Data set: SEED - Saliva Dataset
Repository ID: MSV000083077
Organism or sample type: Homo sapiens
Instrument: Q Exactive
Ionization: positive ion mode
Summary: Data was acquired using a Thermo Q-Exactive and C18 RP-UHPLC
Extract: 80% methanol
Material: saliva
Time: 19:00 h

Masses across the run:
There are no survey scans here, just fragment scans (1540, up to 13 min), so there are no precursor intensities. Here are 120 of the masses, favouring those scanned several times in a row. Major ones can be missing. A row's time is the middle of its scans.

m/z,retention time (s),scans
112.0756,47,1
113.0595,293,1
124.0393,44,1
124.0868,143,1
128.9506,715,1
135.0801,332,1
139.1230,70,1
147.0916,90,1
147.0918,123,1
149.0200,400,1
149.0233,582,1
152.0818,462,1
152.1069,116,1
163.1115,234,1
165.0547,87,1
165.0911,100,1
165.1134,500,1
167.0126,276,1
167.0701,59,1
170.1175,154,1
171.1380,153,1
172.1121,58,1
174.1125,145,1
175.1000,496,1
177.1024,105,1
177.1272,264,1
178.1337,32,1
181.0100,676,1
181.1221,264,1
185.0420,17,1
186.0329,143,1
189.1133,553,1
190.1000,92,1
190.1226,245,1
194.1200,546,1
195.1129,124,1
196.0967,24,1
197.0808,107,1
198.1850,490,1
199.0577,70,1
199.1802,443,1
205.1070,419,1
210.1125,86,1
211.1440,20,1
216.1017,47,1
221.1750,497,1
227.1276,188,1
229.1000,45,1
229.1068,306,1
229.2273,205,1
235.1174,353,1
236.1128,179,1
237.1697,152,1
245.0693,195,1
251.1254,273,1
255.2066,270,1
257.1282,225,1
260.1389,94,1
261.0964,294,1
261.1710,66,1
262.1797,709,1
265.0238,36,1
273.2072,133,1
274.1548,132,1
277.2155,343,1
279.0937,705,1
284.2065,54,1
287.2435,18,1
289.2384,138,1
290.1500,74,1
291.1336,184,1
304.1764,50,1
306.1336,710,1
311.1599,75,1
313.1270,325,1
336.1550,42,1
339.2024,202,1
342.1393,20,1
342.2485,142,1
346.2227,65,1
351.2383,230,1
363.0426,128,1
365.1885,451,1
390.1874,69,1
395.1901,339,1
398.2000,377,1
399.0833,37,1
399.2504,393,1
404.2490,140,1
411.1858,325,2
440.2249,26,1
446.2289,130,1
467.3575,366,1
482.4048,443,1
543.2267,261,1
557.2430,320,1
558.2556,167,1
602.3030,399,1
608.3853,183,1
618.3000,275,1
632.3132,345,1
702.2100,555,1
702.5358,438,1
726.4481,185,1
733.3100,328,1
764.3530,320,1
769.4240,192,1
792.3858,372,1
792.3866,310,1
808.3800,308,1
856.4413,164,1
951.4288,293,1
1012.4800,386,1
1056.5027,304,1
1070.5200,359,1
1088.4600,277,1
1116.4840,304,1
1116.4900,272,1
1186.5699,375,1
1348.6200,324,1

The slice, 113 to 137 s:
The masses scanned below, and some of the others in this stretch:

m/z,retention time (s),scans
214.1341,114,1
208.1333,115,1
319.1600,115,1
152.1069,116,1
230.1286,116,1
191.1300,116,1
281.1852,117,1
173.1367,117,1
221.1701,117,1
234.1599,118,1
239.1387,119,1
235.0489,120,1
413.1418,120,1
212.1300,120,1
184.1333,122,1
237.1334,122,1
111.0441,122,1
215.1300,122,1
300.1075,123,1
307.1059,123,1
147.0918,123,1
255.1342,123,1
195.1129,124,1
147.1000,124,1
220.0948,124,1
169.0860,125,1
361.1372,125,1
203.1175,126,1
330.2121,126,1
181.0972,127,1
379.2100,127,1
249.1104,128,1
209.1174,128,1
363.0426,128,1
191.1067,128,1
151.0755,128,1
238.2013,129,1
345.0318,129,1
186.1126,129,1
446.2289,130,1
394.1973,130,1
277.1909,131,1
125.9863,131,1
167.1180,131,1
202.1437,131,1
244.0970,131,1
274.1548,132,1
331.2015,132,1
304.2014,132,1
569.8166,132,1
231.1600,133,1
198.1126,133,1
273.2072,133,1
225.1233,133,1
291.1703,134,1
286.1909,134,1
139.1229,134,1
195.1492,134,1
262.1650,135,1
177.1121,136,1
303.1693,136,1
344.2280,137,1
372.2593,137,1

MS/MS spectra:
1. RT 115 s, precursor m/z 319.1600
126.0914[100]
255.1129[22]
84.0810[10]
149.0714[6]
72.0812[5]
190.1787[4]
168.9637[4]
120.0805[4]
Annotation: Low-mass fragments fit 126.0914 C7H12NO+, 84.0810 C5H10N+.

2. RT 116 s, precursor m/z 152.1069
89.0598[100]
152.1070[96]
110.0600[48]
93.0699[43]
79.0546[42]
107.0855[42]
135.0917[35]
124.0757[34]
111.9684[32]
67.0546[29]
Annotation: Mass differences fit C2H4 to 124.0757, C3H6 to 110.0600, CH3NO to 107.0855. Ion formula C9H14NO+; adduct and structure open. Estimated probability 0.99.

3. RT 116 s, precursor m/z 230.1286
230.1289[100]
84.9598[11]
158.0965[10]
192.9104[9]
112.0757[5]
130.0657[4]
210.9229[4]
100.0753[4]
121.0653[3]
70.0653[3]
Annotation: Low-mass fragments fit 158.0965 C11H12N+, 130.0657 C9H8N+, 121.0653 C8H9O+, 112.0757 C6H10NO+, 70.0653 C4H8N+. Often a marker: 130.0657 (indole methylene), 70.0653 (proline immonium); isomers are possible.

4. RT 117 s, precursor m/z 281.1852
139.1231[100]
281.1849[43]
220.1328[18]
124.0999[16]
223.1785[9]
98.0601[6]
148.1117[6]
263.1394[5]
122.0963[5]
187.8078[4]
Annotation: Low-mass fragments fit 148.1117 C10H14N+, 139.1231 C8H15N2+, 98.0601 C5H8NO+. Tentative formulas, best first: C15H25N2O3+ 0.71. Top candidate: [M+H]+ of C15H24N2O3.

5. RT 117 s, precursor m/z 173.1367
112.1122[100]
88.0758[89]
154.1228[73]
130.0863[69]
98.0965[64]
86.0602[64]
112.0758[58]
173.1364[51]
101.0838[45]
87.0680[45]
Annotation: No confident match or formula.

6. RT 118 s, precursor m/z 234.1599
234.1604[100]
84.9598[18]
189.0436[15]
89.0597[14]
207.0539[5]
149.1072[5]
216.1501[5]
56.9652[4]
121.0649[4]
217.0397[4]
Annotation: Mass differences fit H2O to 216.1501. Low-mass fragments fit 149.1072 C9H13N2+, 121.0649 C8H9O+.

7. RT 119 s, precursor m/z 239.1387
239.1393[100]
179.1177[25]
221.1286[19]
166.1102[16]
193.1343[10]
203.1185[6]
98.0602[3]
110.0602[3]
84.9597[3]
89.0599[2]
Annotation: Ion formula C12H19N2O3+; adduct and structure open. Estimated probability 0.96.

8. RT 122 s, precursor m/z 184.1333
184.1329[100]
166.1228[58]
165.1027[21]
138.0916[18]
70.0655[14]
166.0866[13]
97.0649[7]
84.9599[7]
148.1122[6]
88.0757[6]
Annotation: Ion formula C10H18NO2+; adduct and structure open. Estimated probability 0.92.

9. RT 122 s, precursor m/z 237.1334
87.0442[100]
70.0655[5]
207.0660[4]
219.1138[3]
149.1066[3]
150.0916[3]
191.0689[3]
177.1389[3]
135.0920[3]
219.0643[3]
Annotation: Ion C10H21O6+, likely [M+H]+ of C10H20O6; structure open. Estimated probability 0.98.
Candidates for C10H20O6 [M+H]+, with the chance of each:
  2-[2-[2-(2-hydroxyethoxy)ethoxy]ethoxy]ethyl acetate, CC(=O)OCCOCCOCCOCCO (in silico): 0.23
  other: 0.77

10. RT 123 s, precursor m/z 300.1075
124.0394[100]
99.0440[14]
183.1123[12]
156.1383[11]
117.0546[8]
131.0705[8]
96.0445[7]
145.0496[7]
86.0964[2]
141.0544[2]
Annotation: Ion C13H18NO7+, likely [M+H]+ of C13H17NO7; structure open. Estimated probability 0.72.

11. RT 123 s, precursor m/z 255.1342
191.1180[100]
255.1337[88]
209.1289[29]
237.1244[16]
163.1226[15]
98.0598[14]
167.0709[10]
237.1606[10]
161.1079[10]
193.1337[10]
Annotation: Ion C12H19N2O4+, likely [M+H]+ of C12H18N2O4; structure open. Estimated probability 0.79.

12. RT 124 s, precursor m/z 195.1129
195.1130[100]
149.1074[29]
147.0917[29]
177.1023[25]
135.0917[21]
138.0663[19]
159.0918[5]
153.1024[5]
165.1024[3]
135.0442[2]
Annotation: Ion C10H15N2O2+, likely [M+H]+ of C10H14N2O2; structure open. Estimated probability 0.75.

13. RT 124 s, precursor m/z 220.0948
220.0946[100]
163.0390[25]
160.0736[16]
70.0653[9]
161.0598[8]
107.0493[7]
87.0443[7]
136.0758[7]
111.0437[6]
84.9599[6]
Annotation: Mass differences fit C2H4O2 to 160.0736. Low-mass fragments fit 136.0758 C8H10NO+, 107.0493 C7H7O+, 87.0443 C4H7O2+, 70.0653 C4H8N+. Often a marker: 136.0758 (tyrosine immonium), 70.0653 (proline immonium); isomers are possible.

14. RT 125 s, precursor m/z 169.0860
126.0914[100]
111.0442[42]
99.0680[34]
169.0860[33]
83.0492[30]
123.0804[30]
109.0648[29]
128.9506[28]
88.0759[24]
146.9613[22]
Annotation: Mass differences fit CH2O2 to 123.0804, C2H4O2 to 109.0648. Low-mass fragments fit 123.0804 C8H11O+, 111.0442 C6H7O2+, 109.0648 C7H9O+, 88.0759 C4H10NO+, 83.0492 C5H7O+.

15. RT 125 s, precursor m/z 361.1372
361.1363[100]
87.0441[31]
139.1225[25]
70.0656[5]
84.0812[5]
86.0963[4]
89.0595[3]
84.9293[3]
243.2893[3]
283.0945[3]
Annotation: Tentative composition C16H22N2NaO6+. Estimated probability 0.53.
Candidates for C16H22N2O6 [M+Na]+, with the chance of each:
  CC(=O)Nc1ccc(O)c(N(CCOC(C)=O)CCOC(C)=O)c1 (in silico): 0.20
  other: 0.80

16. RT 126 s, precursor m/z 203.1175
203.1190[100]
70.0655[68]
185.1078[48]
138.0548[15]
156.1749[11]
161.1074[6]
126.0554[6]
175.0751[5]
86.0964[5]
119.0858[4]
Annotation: Ion formula C12H15N2O+; adduct and structure open. Estimated probability 0.95.

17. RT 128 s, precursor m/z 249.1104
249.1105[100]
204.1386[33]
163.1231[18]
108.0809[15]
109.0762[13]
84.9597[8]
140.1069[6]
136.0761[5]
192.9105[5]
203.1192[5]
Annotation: Low-mass fragments fit 140.1069 C8H14NO+, 109.0762 C6H9N2+, 108.0809 C7H10N+.

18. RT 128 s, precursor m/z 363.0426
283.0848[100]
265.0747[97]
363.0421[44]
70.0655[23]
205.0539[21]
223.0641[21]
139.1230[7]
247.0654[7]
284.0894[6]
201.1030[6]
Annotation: Low-mass fragments fit 139.1230 C8H15N2+, 70.0655 C4H8N+. Often a marker: 70.0655 (proline immonium); isomers are possible. Tentative formulas, best first: C11H15N4O6S2+ 0.45.

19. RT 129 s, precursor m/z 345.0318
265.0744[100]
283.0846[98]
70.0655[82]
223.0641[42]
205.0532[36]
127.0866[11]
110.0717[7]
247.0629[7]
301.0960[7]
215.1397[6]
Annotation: Mass differences fit SO3 to 265.0744. Low-mass fragments fit 127.0866 C6H11N2O+, 70.0655 C4H8N+. Often a marker: 70.0655 (proline immonium); isomers are possible.

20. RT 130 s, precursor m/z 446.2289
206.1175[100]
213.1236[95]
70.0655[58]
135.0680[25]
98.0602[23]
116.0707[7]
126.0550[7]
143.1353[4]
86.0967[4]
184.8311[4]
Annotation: Tentative composition C23H32N3O6+. Estimated probability 0.64.
Candidates for C23H31N3O6 [M+H]+, with the chance of each:
  CC(NC(CCc1ccccc1)C(=O)O)C(=O)N1CCCC1C(=O)N1CCCC1C(=O)O: 0.45
  other: 0.55

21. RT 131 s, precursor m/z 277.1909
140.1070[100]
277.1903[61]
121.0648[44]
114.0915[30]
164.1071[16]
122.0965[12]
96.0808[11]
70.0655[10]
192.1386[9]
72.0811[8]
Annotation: Ion C16H25N2O2+, likely [M+H]+ of C16H24N2O2; structure open. Estimated probability 0.85.

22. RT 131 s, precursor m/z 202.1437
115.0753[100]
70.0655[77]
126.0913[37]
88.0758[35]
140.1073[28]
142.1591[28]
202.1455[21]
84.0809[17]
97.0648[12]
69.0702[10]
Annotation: Ion C10H20NO3+, likely [M+H]+ of C10H19NO3; structure open. Estimated probability 0.74.

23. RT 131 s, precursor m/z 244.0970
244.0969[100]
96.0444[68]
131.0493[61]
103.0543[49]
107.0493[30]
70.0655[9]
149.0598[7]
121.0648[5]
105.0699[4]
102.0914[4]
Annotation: Ion formula C14H14NO3+; adduct and structure open. Estimated probability 0.94. Likely class: Phenylpropanoic acids.

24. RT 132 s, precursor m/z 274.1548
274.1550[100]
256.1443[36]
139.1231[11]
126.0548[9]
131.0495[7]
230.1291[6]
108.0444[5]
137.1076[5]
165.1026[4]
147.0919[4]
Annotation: Ion C15H20N3O2+, likely [M+H]+ of C15H19N3O2; structure open. Estimated probability 0.84.

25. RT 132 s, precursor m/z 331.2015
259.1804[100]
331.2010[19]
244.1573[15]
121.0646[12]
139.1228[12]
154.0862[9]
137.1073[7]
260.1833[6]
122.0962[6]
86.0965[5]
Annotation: Tentative composition C19H27N2O3+. Estimated probability 0.64.

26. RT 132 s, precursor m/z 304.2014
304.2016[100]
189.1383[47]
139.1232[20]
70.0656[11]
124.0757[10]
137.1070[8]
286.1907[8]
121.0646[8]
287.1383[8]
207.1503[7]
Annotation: Ion C17H26N3O2+, likely [M+H]+ of C17H25N3O2; structure open. Estimated probability 0.81.

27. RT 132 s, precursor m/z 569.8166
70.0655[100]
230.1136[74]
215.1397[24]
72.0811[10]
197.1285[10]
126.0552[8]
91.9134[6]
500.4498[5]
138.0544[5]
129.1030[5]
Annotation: Low-mass fragments fit 126.0552 C6H8NO2+, 72.0811 C4H10N+, 70.0655 C4H8N+. Often a marker: 70.0655 (proline immonium); isomers are possible.

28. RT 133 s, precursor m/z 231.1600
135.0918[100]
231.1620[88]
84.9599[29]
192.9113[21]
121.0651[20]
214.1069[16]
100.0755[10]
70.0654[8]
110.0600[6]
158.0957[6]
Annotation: Low-mass fragments fit 158.0957 C11H12N+, 135.0918 C8H11N2+, 70.0654 C4H8N+. Tentative formulas, best first: C13H19N4+ 0.10.

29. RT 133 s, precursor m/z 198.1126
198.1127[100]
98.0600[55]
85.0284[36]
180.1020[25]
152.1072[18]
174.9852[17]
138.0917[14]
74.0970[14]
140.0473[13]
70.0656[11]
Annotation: Ion formula C10H16NO3+; adduct and structure open. Estimated probability 0.98.

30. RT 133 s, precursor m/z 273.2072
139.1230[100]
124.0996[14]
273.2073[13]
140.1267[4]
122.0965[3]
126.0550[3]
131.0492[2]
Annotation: Ion C16H25N4+, likely [M+H]+ of C16H24N4; structure open. Estimated probability 0.82.
Candidates for C16H24N4 [M+H]+, with the chance of each:
  3-(4-cyclopropylpiperazin-1-yl)-2-phenylpropanimidamide, N=C(N)C(CN1CCN(C2CC2)CC1)c1ccccc1: 0.13
  N=C(N)C(CN1CCN2CCCC2C1)c1ccccc1: 0.12
  other: 0.75

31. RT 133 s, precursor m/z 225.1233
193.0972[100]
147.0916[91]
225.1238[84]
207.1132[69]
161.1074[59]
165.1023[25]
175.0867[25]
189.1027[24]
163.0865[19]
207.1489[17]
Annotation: Ion C11H17N2O3+, likely [M+H]+ of C11H16N2O3; structure open. Estimated probability 0.92.

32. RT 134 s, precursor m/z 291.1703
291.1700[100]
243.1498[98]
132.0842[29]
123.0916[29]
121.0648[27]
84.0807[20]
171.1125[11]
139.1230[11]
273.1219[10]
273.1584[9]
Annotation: Ion formula C16H23N2O3+; adduct and structure open. Estimated probability 0.94.

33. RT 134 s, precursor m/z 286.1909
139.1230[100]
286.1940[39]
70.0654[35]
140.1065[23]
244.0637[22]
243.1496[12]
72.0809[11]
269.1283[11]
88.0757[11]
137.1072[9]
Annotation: Comes out with scan 26, and the two masses fit one molecule, C17H25N3O2, as [M+H]+ there and [M+H-H2O]+ here. So this ion is probably C17H24N3O+.

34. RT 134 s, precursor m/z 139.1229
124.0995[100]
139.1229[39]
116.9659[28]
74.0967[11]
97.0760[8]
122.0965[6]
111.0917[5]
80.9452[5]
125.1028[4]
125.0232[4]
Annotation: Ion formula C8H15N2+; adduct and structure open. Estimated probability 1.00.

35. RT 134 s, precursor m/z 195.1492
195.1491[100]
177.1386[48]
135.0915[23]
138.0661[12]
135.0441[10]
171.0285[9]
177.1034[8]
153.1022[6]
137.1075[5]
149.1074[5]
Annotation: Mass differences fit H2O to 177.1386, C3H6 to 153.1022, C2H6O to 149.1074. Tentative composition C11H19N2O+. Estimated probability 0.84.

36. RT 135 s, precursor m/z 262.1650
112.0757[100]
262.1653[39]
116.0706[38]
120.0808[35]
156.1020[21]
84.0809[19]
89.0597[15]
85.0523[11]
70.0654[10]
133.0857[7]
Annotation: Ion formula C12H24NO5+; adduct and structure open. Estimated probability 0.97.

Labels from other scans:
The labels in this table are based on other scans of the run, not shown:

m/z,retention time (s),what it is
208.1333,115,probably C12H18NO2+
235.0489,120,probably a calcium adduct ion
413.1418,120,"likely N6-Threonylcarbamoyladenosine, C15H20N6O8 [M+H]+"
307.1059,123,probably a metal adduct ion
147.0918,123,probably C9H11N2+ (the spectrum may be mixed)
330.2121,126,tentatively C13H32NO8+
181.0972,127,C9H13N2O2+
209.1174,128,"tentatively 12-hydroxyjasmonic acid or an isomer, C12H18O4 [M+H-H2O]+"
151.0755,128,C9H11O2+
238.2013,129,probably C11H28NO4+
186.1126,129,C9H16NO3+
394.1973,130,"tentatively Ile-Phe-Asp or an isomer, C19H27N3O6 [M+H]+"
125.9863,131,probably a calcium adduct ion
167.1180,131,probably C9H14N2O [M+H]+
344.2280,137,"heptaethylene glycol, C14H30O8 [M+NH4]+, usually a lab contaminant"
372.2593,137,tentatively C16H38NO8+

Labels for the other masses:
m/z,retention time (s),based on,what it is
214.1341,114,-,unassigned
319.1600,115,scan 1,unassigned
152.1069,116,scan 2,C9H14NO+
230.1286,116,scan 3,unassigned
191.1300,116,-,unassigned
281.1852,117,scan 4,unassigned
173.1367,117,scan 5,unassigned
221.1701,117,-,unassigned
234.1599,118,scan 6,unassigned
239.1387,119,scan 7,C12H19N2O3+
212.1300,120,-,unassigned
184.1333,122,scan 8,C10H18NO2+
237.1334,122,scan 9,probably C10H20O6 [M+H]+
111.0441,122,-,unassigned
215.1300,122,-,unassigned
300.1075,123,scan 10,probably C13H17NO7 [M+H]+
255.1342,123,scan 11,probably C12H18N2O4 [M+H]+
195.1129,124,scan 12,probably C10H14N2O2 [M+H]+
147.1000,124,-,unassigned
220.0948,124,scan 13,unassigned
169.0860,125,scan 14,unassigned
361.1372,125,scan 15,tentatively C16H22N2NaO6+
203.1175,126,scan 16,C12H15N2O+
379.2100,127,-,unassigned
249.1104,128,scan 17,unassigned
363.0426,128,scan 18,unassigned
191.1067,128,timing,probably [M+H-2H2O]+ of the molecule that gives 209.1174 (tentatively 12-hydroxyjasmonic acid or an isomer)
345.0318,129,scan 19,unassigned
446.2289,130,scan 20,tentatively C23H32N3O6+
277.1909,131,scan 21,probably C16H24N2O2 [M+H]+
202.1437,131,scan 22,probably C10H19NO3 [M+H]+
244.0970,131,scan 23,C14H14NO3+
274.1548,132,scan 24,probably C15H19N3O2 [M+H]+
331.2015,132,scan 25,tentatively C19H27N2O3+
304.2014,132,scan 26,probably C17H25N3O2 [M+H]+
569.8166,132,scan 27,unassigned
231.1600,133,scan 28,unassigned
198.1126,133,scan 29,C10H16NO3+
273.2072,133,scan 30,probably C16H24N4 [M+H]+
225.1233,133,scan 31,probably C11H16N2O3 [M+H]+
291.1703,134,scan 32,C16H23N2O3+
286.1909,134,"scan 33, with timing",probably [M+H-H2O]+ of the molecule that gives 304.2014 (C17H25N3O2)
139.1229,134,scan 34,C8H15N2+
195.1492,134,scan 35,tentatively C11H19N2O+
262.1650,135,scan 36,C12H24NO5+
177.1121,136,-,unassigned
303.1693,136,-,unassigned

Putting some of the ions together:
- At 128 s, 2 masses probably come from one molecule, tentatively 12-hydroxyjasmonic acid or an isomer (C12H18O4): 209.1174 [M+H-H2O]+ and 191.1067 [M+H-2H2O]+.
- At 132 s, 2 masses probably come from one molecule, C17H25N3O2: 304.2014 [M+H]+ and 286.1909 [M+H-H2O]+.